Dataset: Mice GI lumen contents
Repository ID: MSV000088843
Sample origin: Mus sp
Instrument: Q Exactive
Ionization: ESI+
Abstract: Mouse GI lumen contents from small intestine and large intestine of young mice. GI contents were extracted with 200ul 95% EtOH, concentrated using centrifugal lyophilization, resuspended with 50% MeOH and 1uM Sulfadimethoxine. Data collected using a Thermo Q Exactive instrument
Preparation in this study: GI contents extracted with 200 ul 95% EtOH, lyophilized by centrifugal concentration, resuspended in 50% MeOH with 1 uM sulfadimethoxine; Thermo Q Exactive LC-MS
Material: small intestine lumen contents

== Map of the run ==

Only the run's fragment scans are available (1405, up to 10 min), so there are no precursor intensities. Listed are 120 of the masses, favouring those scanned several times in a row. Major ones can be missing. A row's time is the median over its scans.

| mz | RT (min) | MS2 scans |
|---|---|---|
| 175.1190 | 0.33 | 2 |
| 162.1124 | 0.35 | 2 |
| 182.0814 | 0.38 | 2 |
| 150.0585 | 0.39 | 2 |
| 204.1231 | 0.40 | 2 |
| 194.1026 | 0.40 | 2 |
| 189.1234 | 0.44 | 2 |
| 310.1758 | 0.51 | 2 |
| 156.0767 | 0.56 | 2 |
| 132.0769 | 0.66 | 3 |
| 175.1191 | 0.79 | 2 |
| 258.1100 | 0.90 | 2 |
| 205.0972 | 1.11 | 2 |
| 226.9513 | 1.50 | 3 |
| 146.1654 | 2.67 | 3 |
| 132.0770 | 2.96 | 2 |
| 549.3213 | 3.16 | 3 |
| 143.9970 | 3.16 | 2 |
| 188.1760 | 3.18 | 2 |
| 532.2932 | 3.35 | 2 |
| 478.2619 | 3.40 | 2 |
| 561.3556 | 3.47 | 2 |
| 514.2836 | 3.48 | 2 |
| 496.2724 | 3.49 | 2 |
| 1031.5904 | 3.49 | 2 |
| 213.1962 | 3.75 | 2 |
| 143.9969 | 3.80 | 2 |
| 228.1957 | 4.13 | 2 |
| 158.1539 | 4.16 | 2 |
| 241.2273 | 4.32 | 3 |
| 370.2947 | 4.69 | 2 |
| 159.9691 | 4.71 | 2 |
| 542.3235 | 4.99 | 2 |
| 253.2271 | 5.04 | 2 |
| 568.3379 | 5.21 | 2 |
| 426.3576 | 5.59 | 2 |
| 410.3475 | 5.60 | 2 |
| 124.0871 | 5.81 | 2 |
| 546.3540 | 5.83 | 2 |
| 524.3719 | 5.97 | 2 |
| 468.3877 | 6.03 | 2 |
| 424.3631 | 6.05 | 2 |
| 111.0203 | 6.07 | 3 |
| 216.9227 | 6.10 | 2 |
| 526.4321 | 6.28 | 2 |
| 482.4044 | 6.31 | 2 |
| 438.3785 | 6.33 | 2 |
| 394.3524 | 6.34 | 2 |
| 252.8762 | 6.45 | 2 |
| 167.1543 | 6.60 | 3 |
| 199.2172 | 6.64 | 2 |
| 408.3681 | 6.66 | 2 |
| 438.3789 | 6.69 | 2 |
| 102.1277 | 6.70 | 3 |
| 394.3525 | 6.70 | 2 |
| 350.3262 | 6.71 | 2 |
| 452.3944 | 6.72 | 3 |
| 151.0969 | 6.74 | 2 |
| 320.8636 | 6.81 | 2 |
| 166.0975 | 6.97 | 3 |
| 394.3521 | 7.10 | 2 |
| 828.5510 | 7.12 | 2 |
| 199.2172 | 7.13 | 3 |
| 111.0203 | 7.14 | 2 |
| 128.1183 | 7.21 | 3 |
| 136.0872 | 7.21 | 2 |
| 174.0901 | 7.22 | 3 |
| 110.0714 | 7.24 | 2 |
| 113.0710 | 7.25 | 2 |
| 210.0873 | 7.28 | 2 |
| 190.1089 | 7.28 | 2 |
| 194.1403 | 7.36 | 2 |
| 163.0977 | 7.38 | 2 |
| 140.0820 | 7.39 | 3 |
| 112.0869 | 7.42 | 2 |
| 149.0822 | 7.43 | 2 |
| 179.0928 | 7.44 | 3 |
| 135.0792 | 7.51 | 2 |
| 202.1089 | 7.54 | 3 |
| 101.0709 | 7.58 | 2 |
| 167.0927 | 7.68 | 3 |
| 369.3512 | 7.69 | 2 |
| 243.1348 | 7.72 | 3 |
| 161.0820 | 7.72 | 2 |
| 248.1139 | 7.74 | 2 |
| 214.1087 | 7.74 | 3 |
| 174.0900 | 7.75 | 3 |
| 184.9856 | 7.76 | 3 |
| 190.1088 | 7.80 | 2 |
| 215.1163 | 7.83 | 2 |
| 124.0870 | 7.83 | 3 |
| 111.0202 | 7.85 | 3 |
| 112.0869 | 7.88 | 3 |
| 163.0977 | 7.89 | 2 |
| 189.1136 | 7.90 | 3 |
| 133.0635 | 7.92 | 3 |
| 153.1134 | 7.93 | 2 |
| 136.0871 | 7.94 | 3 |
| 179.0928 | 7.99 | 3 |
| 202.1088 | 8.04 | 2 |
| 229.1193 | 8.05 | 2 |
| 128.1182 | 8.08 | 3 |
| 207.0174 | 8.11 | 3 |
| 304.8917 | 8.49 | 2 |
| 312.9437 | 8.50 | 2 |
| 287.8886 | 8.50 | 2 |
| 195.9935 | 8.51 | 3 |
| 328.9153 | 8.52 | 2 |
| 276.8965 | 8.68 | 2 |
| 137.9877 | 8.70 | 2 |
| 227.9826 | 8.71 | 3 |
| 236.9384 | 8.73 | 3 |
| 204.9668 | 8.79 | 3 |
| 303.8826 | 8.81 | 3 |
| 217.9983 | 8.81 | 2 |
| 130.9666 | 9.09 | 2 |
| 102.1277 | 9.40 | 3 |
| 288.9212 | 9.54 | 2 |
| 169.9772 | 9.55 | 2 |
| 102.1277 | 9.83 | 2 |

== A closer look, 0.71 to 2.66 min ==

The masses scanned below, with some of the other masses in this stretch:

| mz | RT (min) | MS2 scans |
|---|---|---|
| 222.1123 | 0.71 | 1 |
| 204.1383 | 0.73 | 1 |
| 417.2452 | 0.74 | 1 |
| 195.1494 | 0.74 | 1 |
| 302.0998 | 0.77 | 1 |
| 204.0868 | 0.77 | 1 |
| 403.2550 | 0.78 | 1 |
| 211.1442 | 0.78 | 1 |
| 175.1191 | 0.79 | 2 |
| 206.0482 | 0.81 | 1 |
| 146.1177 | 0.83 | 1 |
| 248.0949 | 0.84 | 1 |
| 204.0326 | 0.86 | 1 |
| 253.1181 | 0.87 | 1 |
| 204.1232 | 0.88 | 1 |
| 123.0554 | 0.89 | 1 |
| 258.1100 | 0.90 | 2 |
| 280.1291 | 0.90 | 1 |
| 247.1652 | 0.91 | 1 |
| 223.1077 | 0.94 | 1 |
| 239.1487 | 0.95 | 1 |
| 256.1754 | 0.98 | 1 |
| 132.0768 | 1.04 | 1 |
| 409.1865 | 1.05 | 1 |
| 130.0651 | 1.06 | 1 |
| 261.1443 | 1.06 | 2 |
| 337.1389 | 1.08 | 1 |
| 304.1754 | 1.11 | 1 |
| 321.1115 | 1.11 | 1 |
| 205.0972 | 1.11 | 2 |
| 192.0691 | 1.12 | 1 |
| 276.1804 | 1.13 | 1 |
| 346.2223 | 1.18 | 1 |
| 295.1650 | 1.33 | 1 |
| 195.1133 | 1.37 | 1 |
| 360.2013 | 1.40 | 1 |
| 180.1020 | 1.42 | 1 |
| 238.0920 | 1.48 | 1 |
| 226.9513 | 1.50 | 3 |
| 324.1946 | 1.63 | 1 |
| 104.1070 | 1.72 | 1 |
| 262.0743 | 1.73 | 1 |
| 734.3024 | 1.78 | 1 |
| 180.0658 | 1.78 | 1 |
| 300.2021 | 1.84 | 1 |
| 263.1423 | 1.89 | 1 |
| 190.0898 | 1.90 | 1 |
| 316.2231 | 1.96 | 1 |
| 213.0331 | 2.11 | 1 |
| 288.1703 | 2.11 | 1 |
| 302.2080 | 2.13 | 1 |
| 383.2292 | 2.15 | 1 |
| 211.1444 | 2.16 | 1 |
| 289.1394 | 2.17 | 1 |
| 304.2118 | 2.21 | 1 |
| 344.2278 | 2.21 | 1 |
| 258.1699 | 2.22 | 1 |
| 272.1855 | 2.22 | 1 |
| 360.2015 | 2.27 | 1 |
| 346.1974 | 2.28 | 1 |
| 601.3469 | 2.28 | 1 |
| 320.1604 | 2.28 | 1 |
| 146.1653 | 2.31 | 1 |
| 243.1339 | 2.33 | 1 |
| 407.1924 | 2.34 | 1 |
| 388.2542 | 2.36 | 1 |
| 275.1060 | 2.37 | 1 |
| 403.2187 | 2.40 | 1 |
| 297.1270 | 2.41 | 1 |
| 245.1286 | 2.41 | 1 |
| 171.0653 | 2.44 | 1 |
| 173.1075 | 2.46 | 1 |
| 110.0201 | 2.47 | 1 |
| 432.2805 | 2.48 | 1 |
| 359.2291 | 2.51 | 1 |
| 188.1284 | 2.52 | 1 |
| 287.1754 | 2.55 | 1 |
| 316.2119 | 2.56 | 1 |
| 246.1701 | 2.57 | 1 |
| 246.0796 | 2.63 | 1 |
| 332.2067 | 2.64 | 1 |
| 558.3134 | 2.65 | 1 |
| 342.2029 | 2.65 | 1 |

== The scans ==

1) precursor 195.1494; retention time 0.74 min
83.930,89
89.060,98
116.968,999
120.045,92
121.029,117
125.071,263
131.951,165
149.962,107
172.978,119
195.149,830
Fragments with one fitting formula: 125.071 C6H9N2O+. No confident formula. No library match.

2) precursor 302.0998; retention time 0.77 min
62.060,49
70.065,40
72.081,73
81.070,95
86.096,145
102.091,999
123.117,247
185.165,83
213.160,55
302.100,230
Ion C11H21KNO6+, likely [M+K]+ of C11H21NO6; structure open. Estimated probability 0.92. Class: Organooxygen compounds. This ion alone may not settle the call.
Peak assignments: 302.100 = precursor | 123.117 = C9H15+ (loss of C2H6KNO6) | 102.091 = C5H12NO+ | 86.096 = C5H12N+ | 81.070 = C6H9+ | 72.081 = C4H10N+ | 70.065 = C4H8N+ | 62.060 = C2H8NO+

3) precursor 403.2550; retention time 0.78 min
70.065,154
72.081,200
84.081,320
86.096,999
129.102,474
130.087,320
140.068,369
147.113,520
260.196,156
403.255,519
Ion C18H35N4O6+, likely [M+H]+ of C18H34N4O6; structure open. Estimated probability 0.85. Class: Polypeptides.
Peak assignments: 403.255 = precursor | 260.196 = C12H26N3O3+ (loss of C6H9NO3) | 147.113 = C6H15N2O2+ | 140.068 = C5H8N4O+• | 130.087 = C6H12NO2+ | 129.102 = C6H13N2O+ | 86.096 = C5H12N+ | 84.081 = C5H10N+ | 72.081 = C4H10N+ | 70.065 = C4H8N+

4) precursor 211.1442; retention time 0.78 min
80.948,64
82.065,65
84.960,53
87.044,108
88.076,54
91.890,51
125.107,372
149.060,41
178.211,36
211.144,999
Ion formula C11H19N2O2+; adduct and structure open. Estimated probability 0.91.
Possible structures for C11H19N2O2 [M]+ (probability): 4-(3-butylimidazol-1-ium-1-yl)butanoic acid, CCCCn1cc[n+](CCCC(=O)O)c1 0.11 | other 0.89
Peak assignments: 211.144 = precursor | 125.107 = C7H13N2+ (loss of C4H6O2) | 88.076 = C4H10NO+ (loss of C7H9NO) | 87.044 = C4H7O2+ (loss of C7H12N2) | 82.065 = C5H8N+ (loss of C6H11NO2)

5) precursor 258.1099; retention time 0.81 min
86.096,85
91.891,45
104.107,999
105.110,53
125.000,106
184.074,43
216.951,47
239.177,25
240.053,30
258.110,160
Candidate ion formulas, none certain: C8H21NO6P+ 0.52. If C8H21NO6P+: fragments: 184.074 C5H15NO4P+, 125.000 C2H6O4P+, 104.107 C5H14NO+, 86.096 C5H12N+. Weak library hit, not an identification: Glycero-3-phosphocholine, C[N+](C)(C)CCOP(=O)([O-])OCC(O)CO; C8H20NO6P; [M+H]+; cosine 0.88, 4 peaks.

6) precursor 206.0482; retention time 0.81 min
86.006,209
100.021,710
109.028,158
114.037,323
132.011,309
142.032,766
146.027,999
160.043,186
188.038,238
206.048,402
Ion C7H12NO4S+, likely [M+H]+ of C7H11NO4S; structure open. Estimated probability 0.83. Class: Carboxylic acids and derivatives.
Possible structures for C7H11NO4S [M+H]+ (probability): CC(C(=O)O)C1NC(C(=O)O)CS1 (in silico) 0.09 | CC(=O)C(O)C1NC(C(=O)O)CS1 (in silico) 0.06 | other 0.85
Peak assignments: 206.048 = precursor | 188.038 = C7H10NO3S+ (loss of H2O) | 160.043 = C6H10NO2S+ (loss of CH2O2) | 146.027 = C5H8NO2S+ (loss of C2H4O2) | 142.032 = C6H8NOS+ (loss of CH2O2 + H2O) | 132.011 = C4H6NO2S+ (loss of C3H6O2) | 114.037 = C5H8NS+ (loss of C2H4O4) | 109.028 = C6H5O2+ | 100.021 = C4H6NS+ (loss of C3H6O4) | 86.006 = C3H4NS+ (loss of C4H8O4)

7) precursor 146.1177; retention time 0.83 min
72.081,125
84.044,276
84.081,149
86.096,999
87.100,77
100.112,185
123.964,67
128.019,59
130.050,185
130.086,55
Ion formula C7H16NO2+; adduct and structure open. Estimated probability 1.00.
Peak assignments: 130.086 = C6H12NO2+ (loss of CH4) | 100.112 = C6H14N+ (loss of CH2O2) | 86.096 = C5H12N+ (loss of C2H4O2) | 84.081 = C5H10N+ (loss of C2H6O2) | 84.044 = C4H6NO+ | 72.081 = C4H10N+ (loss of C3H6O2)

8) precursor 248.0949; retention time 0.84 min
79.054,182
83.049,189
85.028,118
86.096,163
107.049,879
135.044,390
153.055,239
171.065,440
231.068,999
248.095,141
Ion formula C10H18NO4S+; adduct and structure open. Estimated probability 0.99.
Peak assignments: 248.095 = precursor | 231.068 = C10H15O4S+ (loss of NH3) | 171.065 = C8H11O4+ (loss of C2H7NS) | 153.055 = C8H9O3+ | 135.044 = C8H7O2+ | 107.049 = C7H7O+ | 85.028 = C4H5O2+ (loss of C6H13NO2S) | 83.049 = C5H7O+ (loss of C5H11NO3S) | 79.054 = C6H7+ (loss of C4H11NO4S)

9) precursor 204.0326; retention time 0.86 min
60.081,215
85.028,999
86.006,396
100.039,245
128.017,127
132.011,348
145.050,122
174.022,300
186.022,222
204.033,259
Ion C7H10NO4S+; neutral C7H9NO4S, RDBE 4; structure open.
Peak assignments: 204.033 = precursor | 186.022 = C7H8NO3S+ (loss of H2O) | 174.022 = C6H8NO3S+ (loss of CH2O) | 145.050 = C6H9O4+ (loss of CHNS) | 132.011 = C4H6NO2S+ (loss of C3H4O2) | 128.017 = C5H6NOS+ (loss of C2H4O3) | 100.039 = C4H6NO2+ (loss of C3H4O2S) | 86.006 = C3H4NS+ (loss of C4H6O4) | 85.028 = C4H5O2+ (loss of C3H5NO2S)

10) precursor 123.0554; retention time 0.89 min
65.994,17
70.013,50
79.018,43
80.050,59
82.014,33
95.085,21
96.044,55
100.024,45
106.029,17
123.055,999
Likely Nicotinamide, NC(=O)c1cccnc1 (C6H6N2O, [M+H]+).

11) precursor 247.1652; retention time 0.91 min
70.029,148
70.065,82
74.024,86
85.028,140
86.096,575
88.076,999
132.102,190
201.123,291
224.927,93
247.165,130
Ion C11H23N2O4+, likely [M+H]+ of C11H22N2O4; structure open. Estimated probability 0.97. Class: Carboxylic acids and derivatives.
Peak assignments: 247.165 = precursor | 201.123 = C9H17N2O3+ (loss of C2H6O) | 132.102 = C6H14NO2+ (loss of C5H9NO2) | 88.076 = C4H10NO+ (loss of C7H13NO3) | 86.096 = C5H12N+ (loss of C6H11NO4) | 85.028 = C4H5O2+ (loss of C7H18N2O2) | 74.024 = C2H4NO2+ (loss of C9H19NO2) | 70.065 = C4H8N+ (loss of C7H15NO4) | 70.029 = C3H4NO+ (loss of C8H19NO3)

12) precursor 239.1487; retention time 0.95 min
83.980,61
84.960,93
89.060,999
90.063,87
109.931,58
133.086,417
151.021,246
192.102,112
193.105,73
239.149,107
Likely pentaethylene glycol, OCCOCCOCCOCCOCCO (C10H22O6, [M+H]+). Estimated probability 0.74. Class: Organooxygen compounds. A better scan would help confirm this.
Possible structures for C10H22O6 [M+H]+ (probability): pentaethylene glycol, OCCOCCOCCOCCOCCO 0.74 | other 0.26
Peak assignments: 239.149 = precursor | 133.086 = C6H13O3+ (*CCOCCOCCO) | 89.060 = C4H9O2+ (*CCOCCO)

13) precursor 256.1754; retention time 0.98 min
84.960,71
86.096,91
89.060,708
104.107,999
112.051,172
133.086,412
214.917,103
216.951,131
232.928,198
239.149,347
Comes out with scan 12, and together they fit one molecule, C10H22O6, as [M+H]+ there and [M+NH4]+ here. That would make the ion C10H26NO6+.
Peak assignments: 239.149 = C10H23O6+ (loss of NH3) | 133.086 = C6H13O3+ | 89.060 = C4H9O2+

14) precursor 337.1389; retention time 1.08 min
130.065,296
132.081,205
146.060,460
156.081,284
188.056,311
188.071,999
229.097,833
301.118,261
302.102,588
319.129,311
Ion C16H21N2O6+, likely [M+H]+ of C16H20N2O6; structure open. Estimated probability 0.97.
Possible structures for C16H20N2O6 [M+H]+ (probability): NC(Cc1cn(C2OCC(O)C(O)C2O)c2ccccc12)C(=O)O 0.08 | NC(Cc1c(C2OCC(O)C(O)C2O)[nH]c2ccccc12)C(=O)O 0.08 | NC(Cc1cn(C2OC(CO)C(O)C2O)c2ccccc12)C(=O)O (in silico) 0.05 | O=C(O)C1Cc2c([nH]c3ccccc23)C(C(O)C(O)C(O)CO)N1 0.05 | other 0.74
Peak assignments: 319.129 = C16H19N2O5+ (loss of H2O) | 302.102 = C16H16NO5+ (loss of H2O + NH3) | 301.118 = C16H17N2O4+ (loss of 2 H2O) | 229.097 = C13H13N2O2+ (loss of C3H8O4) | 188.071 = C11H10NO2+ (loss of C5H11NO4) | 188.056 = C7H10NO5+ (loss of C9H11NO) | 156.081 = C11H10N+ (loss of C5H11NO6) | 146.060 = C9H8NO+ (loss of C7H13NO5) | 132.081 = C9H10N+ | 130.065 = C9H8N+

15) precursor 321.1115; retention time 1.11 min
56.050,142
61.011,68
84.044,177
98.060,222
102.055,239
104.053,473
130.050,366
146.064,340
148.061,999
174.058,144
Ion C12H21N2O6S+, likely [M+H]+ of C12H20N2O6S; structure open. Estimated probability 0.99. Class: Carboxylic acids and derivatives.
Possible structures for C12H20N2O6S [M+H]+ (probability): CSCCC(NC(C)=O)C(=O)NC(CCC(=O)O)C(=O)O (in silico) 0.23 | other 0.77
Peak assignments: 174.058 = C7H12NO2S+ (loss of C5H9NO4) | 148.061 = C5H10NO4+ (loss of C7H11NO2S) | 146.064 = C6H12NOS+ (loss of C6H9NO5) | 130.050 = C5H8NO3+ (loss of C7H13NO3S) | 104.053 = C4H10NS+ | 102.055 = C4H8NO2+ | 98.060 = C5H8NO+ | 84.044 = C4H6NO+ | 61.011 = C2H5S+ | 56.050 = C3H6N+

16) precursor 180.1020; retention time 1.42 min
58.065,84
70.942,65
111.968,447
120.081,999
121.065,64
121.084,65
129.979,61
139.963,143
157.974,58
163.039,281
C10H13NO2, seen as [M+H]+; assigned to Methyl l-phenylalaninate, COC(=O)C(N)Cc1ccccc1. Estimated probability 0.96. Class: Carboxylic acids and derivatives.
Possible structures for C10H13NO2 [M+H]+ (probability): Methyl l-phenylalaninate, COC(=O)C(N)Cc1ccccc1 0.96 | other 0.04
Peak assignments: 121.065 = C8H9O+ (loss of C2H5NO) | 120.081 = C8H10N+ phenylalanine immonium | 58.065 = C3H8N+ (loss of C7H6O2)

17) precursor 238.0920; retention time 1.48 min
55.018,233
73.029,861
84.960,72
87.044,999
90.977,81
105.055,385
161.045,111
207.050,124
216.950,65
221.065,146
Ion formula C8H16NO7+; adduct and structure open. Estimated probability 1.00.
Peak assignments: 221.065 = C8H13O7+ (loss of NH3) | 207.050 = C7H11O7+ (loss of CH5N) | 161.045 = C6H9O5+ (loss of C2H7NO2) | 105.055 = C4H9O3+ (loss of C4H7NO4) | 87.044 = C4H7O2+ (loss of C4H9NO5) | 73.029 = C3H5O2+ (loss of C5H11NO5) | 55.018 = C3H3O+ (loss of C5H13NO6)

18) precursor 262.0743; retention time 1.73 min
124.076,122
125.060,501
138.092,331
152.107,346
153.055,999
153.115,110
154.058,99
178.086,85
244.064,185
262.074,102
Ion C10H16NO5S+, likely [M+H]+ of C10H15NO5S; structure open. Estimated probability 0.92.
Peak assignments: 262.074 = precursor | 244.064 = C10H14NO4S+ (loss of H2O) | 178.086 = C10H12NO2+ | 153.055 = C8H9O3+ (loss of C2H7NO2S) | 152.107 = C9H14NO+ (loss of CH2O4S) | 138.092 = C8H12NO+ (loss of C2H4O4S) | 125.060 = C7H9O2+ (loss of C3H7NO3S) | 124.076 = C7H10NO+ (loss of C3H6O4S)

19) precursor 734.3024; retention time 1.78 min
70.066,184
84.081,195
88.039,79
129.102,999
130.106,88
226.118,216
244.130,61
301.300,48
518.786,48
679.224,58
Ion C29H48N7O13S+, likely [M+H]+ of C29H47N7O13S; structure open. Estimated probability 0.90.
Possible structures for C29H47N7O13S [M+H]+ (probability): CSCCC(NC(=O)C(CC(=O)O)NC(=O)C1CCCN1C(=O)C(CCC(=O)O)NC(=O)C(CCCCN)NC(=O)C(N)CC(=O)O)C(=O)O (in silico) 0.10 | CSCCC(NC(=O)C(CC(=O)O)NC(=O)C1CCCN1C(=O)C(CCC(=O)O)NC(=O)C(CC(=O)O)NC(=O)C(N)CCCCN)C(=O)O (in silico) 0.04 | other 0.86
Peak assignments: 226.118 = C10H16N3O3+ | 129.102 = C6H13N2O+ | 88.039 = C3H6NO2+ | 84.081 = C5H10N+ | 70.066 = C4H8N+

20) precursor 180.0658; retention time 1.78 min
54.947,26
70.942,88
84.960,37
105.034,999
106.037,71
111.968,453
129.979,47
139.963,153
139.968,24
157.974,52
Ion formula C9H10NO3+; adduct and structure open. Estimated probability 1.00. Class: Benzene and substituted derivatives.
Peak assignments: 105.034 = C7H5O+ (loss of C2H5NO2)

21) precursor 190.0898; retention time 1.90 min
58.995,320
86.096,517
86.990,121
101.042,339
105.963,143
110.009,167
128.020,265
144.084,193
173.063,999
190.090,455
[M+H]+ of C8H15NO2S; best candidate, uncertain: 2-(2-methylpropyl)-1,3-thiazolidine-4-carboxylic acid, CC(C)CC1NC(C(=O)O)CS1. Estimated probability 0.63.
Possible structures for C8H15NO2S [M+H]+ (probability): 2-(2-methylpropyl)-1,3-thiazolidine-4-carboxylic acid, CC(C)CC1NC(C(=O)O)CS1 0.63 | 2-butan-2-yl-1,3-thiazolidine-4-carboxylic acid, CCC(C)C1NC(C(=O)O)CS1 0.05 | other 0.32
Peak assignments: 190.090 = precursor | 173.063 = C8H13O2S+ (loss of NH3) | 144.084 = C7H14NS+ (loss of CH2O2) | 101.042 = C5H9S+ (loss of C3H7NO2) | 86.990 = C3H3OS+ (loss of C5H13NO) | 86.096 = C5H12N+ (loss of C3H4O2S) | 58.995 = C2H3S+ (loss of C6H13NO2)

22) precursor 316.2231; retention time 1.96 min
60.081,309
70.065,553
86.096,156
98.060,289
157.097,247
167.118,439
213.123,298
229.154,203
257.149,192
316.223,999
Best ion formula, uncertain: C15H30N3O4+. Estimated probability 0.76.
Peak assignments: 316.223 = precursor | 257.149 = C12H21N2O4+ (loss of C3H9N) | 229.154 = C11H21N2O3+ (loss of C4H9NO) | 213.123 = C10H17N2O3+ (loss of C5H13NO) | 167.118 = C9H15N2O+ (loss of C6H15NO3) | 157.097 = C7H13N2O2+ (loss of C8H17NO2) | 98.060 = C5H8NO+ | 86.096 = C5H12N+ | 70.065 = C4H8N+ | 60.081 = C3H10N+

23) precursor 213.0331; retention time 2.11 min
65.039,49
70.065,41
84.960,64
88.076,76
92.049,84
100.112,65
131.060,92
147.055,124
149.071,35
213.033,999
Ion C8H9N2O3S+, likely [M+H]+ of C8H8N2O3S; structure open. Estimated probability 0.95.
Possible structures for C8H8N2O3S [M+H]+ (probability): 1-methylbenzimidazole-2-sulfonic acid, Cn1c(S(=O)(=O)O)nc2ccccc21 0.27 | 6-methyl-1H-benzimidazole-2-sulfonic acid, Cc1ccc2nc(S(=O)(=O)O)[nH]c2c1 0.12 | other 0.61
Peak assignments: 213.033 = precursor | 149.071 = C8H9N2O+ (loss of O2S) | 147.055 = C8H7N2O+ (loss of H2O2S) | 131.060 = C8H7N2+ (loss of H2O3S) | 92.049 = C6H6N+ (loss of C2H3NO3S) | 65.039 = C5H5+ (loss of C3H4N2O3S)

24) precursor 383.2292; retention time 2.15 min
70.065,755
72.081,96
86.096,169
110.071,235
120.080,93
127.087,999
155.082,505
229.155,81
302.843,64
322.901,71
Ion C18H31N4O5+, likely [M+H]+ of C18H30N4O5; structure open. Estimated probability 0.96.
Possible structures for C18H30N4O5 [M+H]+ (probability): CC(C)CC(NC(=O)C1CCCN1C(=O)C1CCCN1C(=O)CN)C(=O)O (in silico) 0.10 | CCC(C)C(NC(=O)C1CCCN1C(=O)C1CCCN1C(=O)CN)C(=O)O (in silico) 0.06 | other 0.84
Peak assignments: 229.155 = C11H21N2O3+ (loss of C7H10N2O2) | 155.082 = C7H11N2O2+ | 127.087 = C6H11N2O+ | 120.080 = C8H10N+ | 110.071 = C5H8N3+ | 86.096 = C5H12N+ | 72.081 = C4H10N+ | 70.065 = C4H8N+

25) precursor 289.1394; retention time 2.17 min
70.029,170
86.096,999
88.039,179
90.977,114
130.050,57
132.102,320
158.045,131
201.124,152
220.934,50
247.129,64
Ion C12H21N2O6+, likely [M+H]+ of C12H20N2O6; structure open. Estimated probability 1.00. Class: Carboxylic acids and derivatives.
Peak assignments: 247.129 = C10H19N2O5+ (loss of C2H2O) | 201.124 = C9H17N2O3+ (loss of C3H4O3) | 158.045 = C6H8NO4+ (loss of C6H13NO2) | 132.102 = C6H14NO2+ (loss of C6H7NO4) | 130.050 = C5H8NO3+ (loss of C7H13NO3) | 88.039 = C3H6NO2+ | 86.096 = C5H12N+ | 70.029 = C3H4NO+

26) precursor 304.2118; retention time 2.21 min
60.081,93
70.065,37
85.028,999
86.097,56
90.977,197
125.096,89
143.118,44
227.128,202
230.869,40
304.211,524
acylcarnitine; CAR 8:0;O; C15H29NO5; [M+H]+.
Peak assignments: 304.211 = precursor | 227.128 = C12H19O4+ | 125.096 = C8H13O+ (loss of C7H17NO4) | 86.097 = C5H12N+ | 85.028 = C4H5O2+ | 60.081 = C3H10N+

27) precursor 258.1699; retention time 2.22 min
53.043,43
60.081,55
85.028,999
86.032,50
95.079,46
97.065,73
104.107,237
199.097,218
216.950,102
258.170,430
Lipid: CAR 6:1 (C13H23NO4, [M+H]+). The chain is known only by its carbons and double bonds.
Peak assignments: 258.170 = precursor | 199.097 = C10H15O4+ (loss of C3H9N) | 104.107 = C5H14NO+ (loss of C8H10O3) | 97.065 = C6H9O+ (loss of C7H15NO3) | 85.028 = C4H5O2+ (loss of C9H19NO2) | 60.081 = C3H10N+ (loss of C10H14O4)

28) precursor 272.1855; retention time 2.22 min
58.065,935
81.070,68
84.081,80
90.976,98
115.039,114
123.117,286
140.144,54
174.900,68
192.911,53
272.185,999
Ion C14H26NO4+, likely [M+H]+ of C14H25NO4; structure open. Estimated probability 0.95. Class: Fatty Acyls.
Possible structures for C14H25NO4 [M+H]+ (probability): COC(=O)CCC(=O)OC1CC(C)(C)NC(C)(C)C1 0.25 | CC1(C)CC(OC(=O)CCCC(=O)O)CC(C)(C)N1 0.23 | CC(CC(=O)OC1CC(C)(C)NC(C)(C)C1)C(=O)O 0.04 | other 0.48
Peak assignments: 272.185 = precursor | 140.144 = C9H18N+ (loss of C5H8O4) | 123.117 = C9H15+ (loss of C5H11NO4) | 115.039 = C5H7O3+ (loss of C9H19NO) | 84.081 = C5H10N+ (loss of C9H16O4) | 81.070 = C6H9+ (loss of C8H17NO4) | 58.065 = C3H8N+

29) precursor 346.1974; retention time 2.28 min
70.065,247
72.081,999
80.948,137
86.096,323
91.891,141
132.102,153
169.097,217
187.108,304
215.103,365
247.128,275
[M+H]+ of C15H27N3O6; a weak lead is Val-Asp-Ile, CCC(C)C(NC(=O)C(CC(=O)O)NC(=O)C(N)C(C)C)C(=O)O or something close to it. Estimated probability 0.52. Class: Polypeptides.
Possible structures for C15H27N3O6 [M+H]+ (probability): Val-Asp-Ile, CCC(C)C(NC(=O)C(CC(=O)O)NC(=O)C(N)C(C)C)C(=O)O 0.15 | Val-Asp-Leu, CC(C)CC(NC(=O)C(CC(=O)O)NC(=O)C(N)C(C)C)C(=O)O 0.06 | other 0.79
Peak assignments: 247.128 = C10H19N2O5+ (loss of C5H9NO) | 215.103 = C9H15N2O4+ (loss of C6H13NO2) | 187.108 = C8H15N2O3+ (loss of C7H13NO3) | 169.097 = C8H13N2O2+ (loss of C7H15NO4) | 132.102 = C6H14NO2+ | 86.096 = C5H12N+ | 72.081 = C4H10N+ | 70.065 = C4H8N+

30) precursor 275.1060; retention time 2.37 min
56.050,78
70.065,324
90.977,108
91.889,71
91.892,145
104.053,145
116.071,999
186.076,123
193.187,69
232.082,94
Fragments with one fitting formula: 116.071 C5H10NO2+, 70.065 C4H8N+, 56.050 C3H6N+. Candidate ion formulas, none certain: C11H19N2O4S+ 0.42. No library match.

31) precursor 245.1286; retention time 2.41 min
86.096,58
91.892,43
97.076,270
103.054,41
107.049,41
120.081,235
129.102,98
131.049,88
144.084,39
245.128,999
Best ion formula, uncertain: C14H17N2O2+. Estimated probability 0.89.
Peak assignments: 245.128 = precursor | 131.049 = C9H7O+ (loss of C5H10N2O) | 129.102 = C6H13N2O+ (loss of C8H4O) | 120.081 = C8H10N+ (loss of C6H7NO2) | 107.049 = C7H7O+ (loss of C7H10N2O) | 103.054 = C8H7+ (loss of C6H10N2O2) | 97.076 = C5H9N2+ (loss of C9H8O2) | 86.096 = C5H12N+ (loss of C9H5NO2)

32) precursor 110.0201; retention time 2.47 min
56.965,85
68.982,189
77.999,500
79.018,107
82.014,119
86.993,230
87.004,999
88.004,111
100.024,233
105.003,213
Reads as inorganic or metal-containing ion. Estimated probability 0.65.

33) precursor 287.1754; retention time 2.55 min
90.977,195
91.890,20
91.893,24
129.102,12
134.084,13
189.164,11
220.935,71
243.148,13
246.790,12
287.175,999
Fragments with one fitting formula: 129.102 C6H13N2O+. No confident formula. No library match.

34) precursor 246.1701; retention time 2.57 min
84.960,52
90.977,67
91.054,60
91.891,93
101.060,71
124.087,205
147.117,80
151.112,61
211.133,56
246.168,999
Losses from the precursor: H2O + NH3 to 211.133. Fragments with one fitting formula: 124.087 C6H10N3+, 101.060 C5H9O2+. No confident formula. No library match.

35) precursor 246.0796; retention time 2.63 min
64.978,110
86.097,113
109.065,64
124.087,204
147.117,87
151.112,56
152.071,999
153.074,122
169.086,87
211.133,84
Ion formula C10H16NO4S+; adduct and structure open. A better scan would help confirm this. Estimated probability 0.95.
Possible structures for C10H15NO4S [M+H]+ (probability): CSCCC(C(=O)O)N1C(=O)CC(C)C1=O 0.09 | 2-(2,6-dioxopiperidin-1-yl)-4-methylsulfanylbutanoic acid, CSCCC(C(=O)O)N1C(=O)CCCC1=O 0.04 | other 0.87
Peak assignments: 169.086 = C9H13O3+ (loss of CH3NOS) | 152.071 = C8H10NO2+ (loss of C2H6O2S) | 151.112 = C10H15O+ (loss of HNO3S) | 109.065 = C7H9O+ (loss of C3H7NO3S) | 86.097 = C5H12N+ (loss of C5H4O4S)

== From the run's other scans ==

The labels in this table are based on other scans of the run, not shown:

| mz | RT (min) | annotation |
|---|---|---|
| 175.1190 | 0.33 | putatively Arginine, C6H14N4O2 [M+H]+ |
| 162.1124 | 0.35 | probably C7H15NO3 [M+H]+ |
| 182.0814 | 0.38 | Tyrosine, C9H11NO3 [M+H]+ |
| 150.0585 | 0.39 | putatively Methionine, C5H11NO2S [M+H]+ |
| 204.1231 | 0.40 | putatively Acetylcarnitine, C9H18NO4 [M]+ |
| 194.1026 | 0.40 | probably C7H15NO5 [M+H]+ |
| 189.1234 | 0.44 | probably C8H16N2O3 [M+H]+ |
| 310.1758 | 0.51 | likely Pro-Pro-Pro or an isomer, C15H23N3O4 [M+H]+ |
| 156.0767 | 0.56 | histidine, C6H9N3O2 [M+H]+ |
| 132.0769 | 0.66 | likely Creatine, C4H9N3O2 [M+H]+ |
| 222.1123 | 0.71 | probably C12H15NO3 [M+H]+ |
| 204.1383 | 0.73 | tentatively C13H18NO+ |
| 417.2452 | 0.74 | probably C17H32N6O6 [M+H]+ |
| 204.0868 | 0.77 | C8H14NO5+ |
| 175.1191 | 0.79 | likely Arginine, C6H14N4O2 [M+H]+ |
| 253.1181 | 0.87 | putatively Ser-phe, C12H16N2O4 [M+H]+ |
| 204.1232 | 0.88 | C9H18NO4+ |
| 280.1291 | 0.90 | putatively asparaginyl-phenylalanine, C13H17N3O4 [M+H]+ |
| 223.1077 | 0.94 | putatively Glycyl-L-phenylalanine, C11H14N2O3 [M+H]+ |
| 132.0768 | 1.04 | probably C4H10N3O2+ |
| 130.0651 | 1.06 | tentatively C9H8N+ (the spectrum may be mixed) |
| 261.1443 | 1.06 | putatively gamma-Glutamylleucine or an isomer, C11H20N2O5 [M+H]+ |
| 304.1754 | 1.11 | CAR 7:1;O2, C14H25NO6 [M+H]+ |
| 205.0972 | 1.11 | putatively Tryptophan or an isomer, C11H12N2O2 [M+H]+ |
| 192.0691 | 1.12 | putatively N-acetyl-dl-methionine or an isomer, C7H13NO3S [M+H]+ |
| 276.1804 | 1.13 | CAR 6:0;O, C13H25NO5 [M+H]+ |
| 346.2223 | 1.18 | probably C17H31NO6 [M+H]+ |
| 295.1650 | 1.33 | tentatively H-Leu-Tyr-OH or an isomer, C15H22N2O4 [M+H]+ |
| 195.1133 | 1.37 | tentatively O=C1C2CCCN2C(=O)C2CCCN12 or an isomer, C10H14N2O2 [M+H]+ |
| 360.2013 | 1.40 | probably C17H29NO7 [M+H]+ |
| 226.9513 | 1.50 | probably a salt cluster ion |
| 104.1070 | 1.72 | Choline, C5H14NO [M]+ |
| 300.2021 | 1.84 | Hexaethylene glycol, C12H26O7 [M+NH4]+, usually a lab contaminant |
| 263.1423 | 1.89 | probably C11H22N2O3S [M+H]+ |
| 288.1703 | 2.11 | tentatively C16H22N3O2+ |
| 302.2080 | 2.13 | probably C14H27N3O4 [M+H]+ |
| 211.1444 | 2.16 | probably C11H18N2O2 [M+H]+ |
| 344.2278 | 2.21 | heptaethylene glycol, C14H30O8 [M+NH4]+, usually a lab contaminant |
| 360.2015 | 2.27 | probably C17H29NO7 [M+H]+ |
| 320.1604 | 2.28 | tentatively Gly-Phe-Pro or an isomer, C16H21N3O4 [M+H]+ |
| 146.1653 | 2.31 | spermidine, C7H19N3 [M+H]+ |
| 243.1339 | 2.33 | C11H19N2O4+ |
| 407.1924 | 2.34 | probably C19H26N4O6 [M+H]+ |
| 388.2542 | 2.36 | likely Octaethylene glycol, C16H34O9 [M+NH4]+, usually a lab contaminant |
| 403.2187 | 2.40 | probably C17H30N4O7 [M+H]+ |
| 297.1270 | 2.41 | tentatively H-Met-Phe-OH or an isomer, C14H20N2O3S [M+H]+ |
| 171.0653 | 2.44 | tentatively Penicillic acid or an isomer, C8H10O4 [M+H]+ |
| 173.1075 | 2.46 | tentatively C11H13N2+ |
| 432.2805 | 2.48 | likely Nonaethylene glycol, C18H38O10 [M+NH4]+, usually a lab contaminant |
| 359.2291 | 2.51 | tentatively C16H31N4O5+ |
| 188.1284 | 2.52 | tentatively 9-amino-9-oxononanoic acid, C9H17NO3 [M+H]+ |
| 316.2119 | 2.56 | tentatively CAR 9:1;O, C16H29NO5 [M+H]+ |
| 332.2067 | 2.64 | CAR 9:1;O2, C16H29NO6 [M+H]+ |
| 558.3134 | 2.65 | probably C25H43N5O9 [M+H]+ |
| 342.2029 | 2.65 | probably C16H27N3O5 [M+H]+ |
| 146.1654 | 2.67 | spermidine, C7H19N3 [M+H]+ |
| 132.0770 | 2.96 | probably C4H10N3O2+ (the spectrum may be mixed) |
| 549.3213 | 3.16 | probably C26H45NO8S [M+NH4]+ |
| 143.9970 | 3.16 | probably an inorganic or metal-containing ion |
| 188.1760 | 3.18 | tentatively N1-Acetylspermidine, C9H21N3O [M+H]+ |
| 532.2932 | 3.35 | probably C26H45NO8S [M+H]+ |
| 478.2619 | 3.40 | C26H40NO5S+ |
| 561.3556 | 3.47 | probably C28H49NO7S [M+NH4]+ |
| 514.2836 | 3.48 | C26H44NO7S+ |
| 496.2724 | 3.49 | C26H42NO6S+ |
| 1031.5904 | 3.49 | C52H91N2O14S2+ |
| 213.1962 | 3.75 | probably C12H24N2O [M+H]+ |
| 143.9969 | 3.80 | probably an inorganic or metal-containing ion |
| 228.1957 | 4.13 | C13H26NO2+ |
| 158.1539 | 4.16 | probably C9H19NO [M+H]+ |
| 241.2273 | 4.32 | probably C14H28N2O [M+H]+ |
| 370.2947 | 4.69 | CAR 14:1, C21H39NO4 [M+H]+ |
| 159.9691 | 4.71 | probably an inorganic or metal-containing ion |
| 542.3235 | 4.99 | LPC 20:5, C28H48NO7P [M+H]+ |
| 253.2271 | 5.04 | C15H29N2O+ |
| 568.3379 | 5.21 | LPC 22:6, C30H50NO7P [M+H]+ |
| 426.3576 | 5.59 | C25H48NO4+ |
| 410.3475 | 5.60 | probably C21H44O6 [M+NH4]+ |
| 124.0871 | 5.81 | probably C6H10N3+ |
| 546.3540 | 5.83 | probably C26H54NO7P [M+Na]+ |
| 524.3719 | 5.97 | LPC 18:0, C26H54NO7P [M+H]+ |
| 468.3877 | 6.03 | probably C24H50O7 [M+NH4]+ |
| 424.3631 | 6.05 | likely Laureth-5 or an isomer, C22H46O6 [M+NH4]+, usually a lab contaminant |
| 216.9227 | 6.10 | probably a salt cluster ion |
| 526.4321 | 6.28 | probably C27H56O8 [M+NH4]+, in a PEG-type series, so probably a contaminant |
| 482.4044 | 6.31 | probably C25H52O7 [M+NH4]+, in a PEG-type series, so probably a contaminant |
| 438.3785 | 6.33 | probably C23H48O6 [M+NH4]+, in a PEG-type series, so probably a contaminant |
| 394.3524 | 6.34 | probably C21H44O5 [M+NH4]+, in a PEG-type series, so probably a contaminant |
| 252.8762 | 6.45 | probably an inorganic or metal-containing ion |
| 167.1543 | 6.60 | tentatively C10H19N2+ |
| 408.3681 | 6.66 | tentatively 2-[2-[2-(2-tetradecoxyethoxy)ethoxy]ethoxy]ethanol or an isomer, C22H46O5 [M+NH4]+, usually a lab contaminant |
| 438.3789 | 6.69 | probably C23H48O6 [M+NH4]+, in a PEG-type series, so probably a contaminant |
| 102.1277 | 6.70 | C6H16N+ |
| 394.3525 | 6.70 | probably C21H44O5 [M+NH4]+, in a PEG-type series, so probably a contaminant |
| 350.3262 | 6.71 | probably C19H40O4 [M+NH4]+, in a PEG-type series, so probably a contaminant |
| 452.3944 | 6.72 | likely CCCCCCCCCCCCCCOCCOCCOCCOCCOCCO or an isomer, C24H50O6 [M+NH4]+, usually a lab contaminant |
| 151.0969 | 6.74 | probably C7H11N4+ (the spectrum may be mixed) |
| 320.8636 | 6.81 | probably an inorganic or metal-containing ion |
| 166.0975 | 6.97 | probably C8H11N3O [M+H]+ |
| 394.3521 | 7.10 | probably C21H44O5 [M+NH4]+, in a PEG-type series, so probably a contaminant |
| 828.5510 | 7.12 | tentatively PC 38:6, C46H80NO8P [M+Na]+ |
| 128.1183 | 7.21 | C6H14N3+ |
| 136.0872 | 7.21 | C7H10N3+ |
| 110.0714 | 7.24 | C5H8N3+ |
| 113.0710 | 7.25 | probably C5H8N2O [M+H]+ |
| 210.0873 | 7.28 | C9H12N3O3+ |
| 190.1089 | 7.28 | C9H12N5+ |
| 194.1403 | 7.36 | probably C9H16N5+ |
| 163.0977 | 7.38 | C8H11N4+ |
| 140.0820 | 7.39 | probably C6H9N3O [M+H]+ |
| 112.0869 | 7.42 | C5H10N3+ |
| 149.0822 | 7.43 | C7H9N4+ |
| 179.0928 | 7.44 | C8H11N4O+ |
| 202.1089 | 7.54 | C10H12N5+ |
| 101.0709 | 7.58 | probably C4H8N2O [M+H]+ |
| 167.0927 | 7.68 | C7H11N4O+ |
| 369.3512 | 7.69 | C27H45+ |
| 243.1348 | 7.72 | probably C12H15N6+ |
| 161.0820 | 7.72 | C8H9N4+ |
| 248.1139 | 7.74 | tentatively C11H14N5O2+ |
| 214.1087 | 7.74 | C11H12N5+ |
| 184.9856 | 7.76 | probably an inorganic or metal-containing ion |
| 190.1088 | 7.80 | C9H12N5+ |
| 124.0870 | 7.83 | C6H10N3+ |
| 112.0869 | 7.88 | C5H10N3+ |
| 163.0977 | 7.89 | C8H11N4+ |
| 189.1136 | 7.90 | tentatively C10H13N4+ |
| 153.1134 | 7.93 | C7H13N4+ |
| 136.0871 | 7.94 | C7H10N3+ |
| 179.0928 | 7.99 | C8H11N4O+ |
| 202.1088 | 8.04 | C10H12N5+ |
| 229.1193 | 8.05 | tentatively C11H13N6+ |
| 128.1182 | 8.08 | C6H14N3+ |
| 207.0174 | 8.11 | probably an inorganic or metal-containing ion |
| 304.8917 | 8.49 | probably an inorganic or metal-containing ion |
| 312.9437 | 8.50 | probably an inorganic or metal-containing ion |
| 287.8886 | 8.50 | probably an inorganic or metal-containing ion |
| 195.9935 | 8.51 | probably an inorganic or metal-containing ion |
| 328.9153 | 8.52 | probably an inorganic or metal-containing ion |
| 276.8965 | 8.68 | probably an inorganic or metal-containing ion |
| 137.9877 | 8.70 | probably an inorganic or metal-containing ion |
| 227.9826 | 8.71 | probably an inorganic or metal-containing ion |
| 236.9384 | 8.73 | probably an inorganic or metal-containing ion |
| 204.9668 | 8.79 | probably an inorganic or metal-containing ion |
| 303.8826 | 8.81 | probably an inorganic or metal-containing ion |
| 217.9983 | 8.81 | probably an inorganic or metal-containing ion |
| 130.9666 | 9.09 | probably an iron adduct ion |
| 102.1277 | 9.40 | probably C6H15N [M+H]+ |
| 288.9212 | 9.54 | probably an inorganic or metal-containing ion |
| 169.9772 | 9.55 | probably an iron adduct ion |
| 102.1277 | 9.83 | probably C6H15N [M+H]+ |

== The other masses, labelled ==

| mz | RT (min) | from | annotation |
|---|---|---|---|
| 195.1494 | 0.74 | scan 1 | unknown |
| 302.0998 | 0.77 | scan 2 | probably C11H21NO6 [M+K]+ |
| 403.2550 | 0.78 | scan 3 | probably C18H34N4O6 [M+H]+ |
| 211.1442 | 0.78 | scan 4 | C11H19N2O2+ |
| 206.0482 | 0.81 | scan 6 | probably C7H11NO4S [M+H]+ |
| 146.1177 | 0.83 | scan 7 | C7H16NO2+ |
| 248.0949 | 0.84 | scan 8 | C10H18NO4S+ |
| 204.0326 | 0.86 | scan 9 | C7H10NO4S+ |
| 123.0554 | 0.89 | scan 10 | likely Nicotinamide, C6H6N2O [M+H]+ |
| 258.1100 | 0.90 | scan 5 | unknown |
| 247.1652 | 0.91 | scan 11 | probably C11H22N2O4 [M+H]+ |
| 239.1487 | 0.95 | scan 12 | likely pentaethylene glycol, C10H22O6 [M+H]+, usually a lab contaminant |
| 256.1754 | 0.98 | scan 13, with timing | probably [M+NH4]+ of the molecule that gives 239.1487 (likely pentaethylene glycol), usually a lab contaminant |
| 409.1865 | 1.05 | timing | probably [2M+H]+ of the molecule that gives 205.0972 (putatively Tryptophan or an isomer) |
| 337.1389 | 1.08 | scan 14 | probably C16H20N2O6 [M+H]+ |
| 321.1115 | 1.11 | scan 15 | probably C12H20N2O6S [M+H]+ |
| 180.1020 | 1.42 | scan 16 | Methyl l-phenylalaninate, C10H13NO2 [M+H]+ |
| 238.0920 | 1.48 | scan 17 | C8H16NO7+ |
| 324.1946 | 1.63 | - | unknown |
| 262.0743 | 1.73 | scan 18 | probably C10H15NO5S [M+H]+ |
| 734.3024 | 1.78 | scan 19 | probably C29H47N7O13S [M+H]+ |
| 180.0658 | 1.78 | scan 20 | C9H10NO3+ |
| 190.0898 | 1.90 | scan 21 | tentatively 2-(2-methylpropyl)-1,3-thiazolidine-4-carboxylic acid, C8H15NO2S [M+H]+ |
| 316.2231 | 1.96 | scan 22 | tentatively C15H30N3O4+ |
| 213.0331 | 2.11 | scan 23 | probably C8H8N2O3S [M+H]+ |
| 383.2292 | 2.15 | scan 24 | probably C18H30N4O5 [M+H]+ |
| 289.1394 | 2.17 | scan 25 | probably C12H20N2O6 [M+H]+ |
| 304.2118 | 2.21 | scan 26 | CAR 8:0;O, C15H29NO5 [M+H]+ |
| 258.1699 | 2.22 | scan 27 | CAR 6:1, C13H23NO4 [M+H]+ |
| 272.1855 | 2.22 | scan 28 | probably C14H25NO4 [M+H]+ |
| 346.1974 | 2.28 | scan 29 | tentatively Val-Asp-Ile or an isomer, C15H27N3O6 [M+H]+ |
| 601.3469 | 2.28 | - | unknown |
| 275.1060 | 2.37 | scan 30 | unknown |
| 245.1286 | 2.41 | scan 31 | tentatively C14H17N2O2+ |
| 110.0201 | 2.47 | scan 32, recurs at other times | probably an inorganic or metal-containing ion (perhaps background, or a peak's tail) |
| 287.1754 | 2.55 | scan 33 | unknown |
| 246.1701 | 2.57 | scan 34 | unknown |
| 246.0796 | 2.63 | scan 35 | probably C10H16NO4S+ |
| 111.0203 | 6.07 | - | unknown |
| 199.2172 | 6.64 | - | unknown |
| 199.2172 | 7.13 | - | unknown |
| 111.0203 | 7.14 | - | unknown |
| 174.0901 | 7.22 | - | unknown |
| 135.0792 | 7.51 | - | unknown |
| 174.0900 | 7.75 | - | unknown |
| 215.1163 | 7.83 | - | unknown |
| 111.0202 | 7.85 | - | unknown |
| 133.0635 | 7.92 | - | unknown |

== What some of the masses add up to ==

- At 0.95 min, 2 masses probably come from one molecule, likely pentaethylene glycol (C10H22O6), usually a lab contaminant: 239.1487 [M+H]+ and 256.1754 [M+NH4]+.
- At 1.11 min, 2 masses probably come from one molecule, putatively Tryptophan or an isomer (C11H12N2O2): 205.0972 [M+H]+ and 409.1865 [2M+H]+.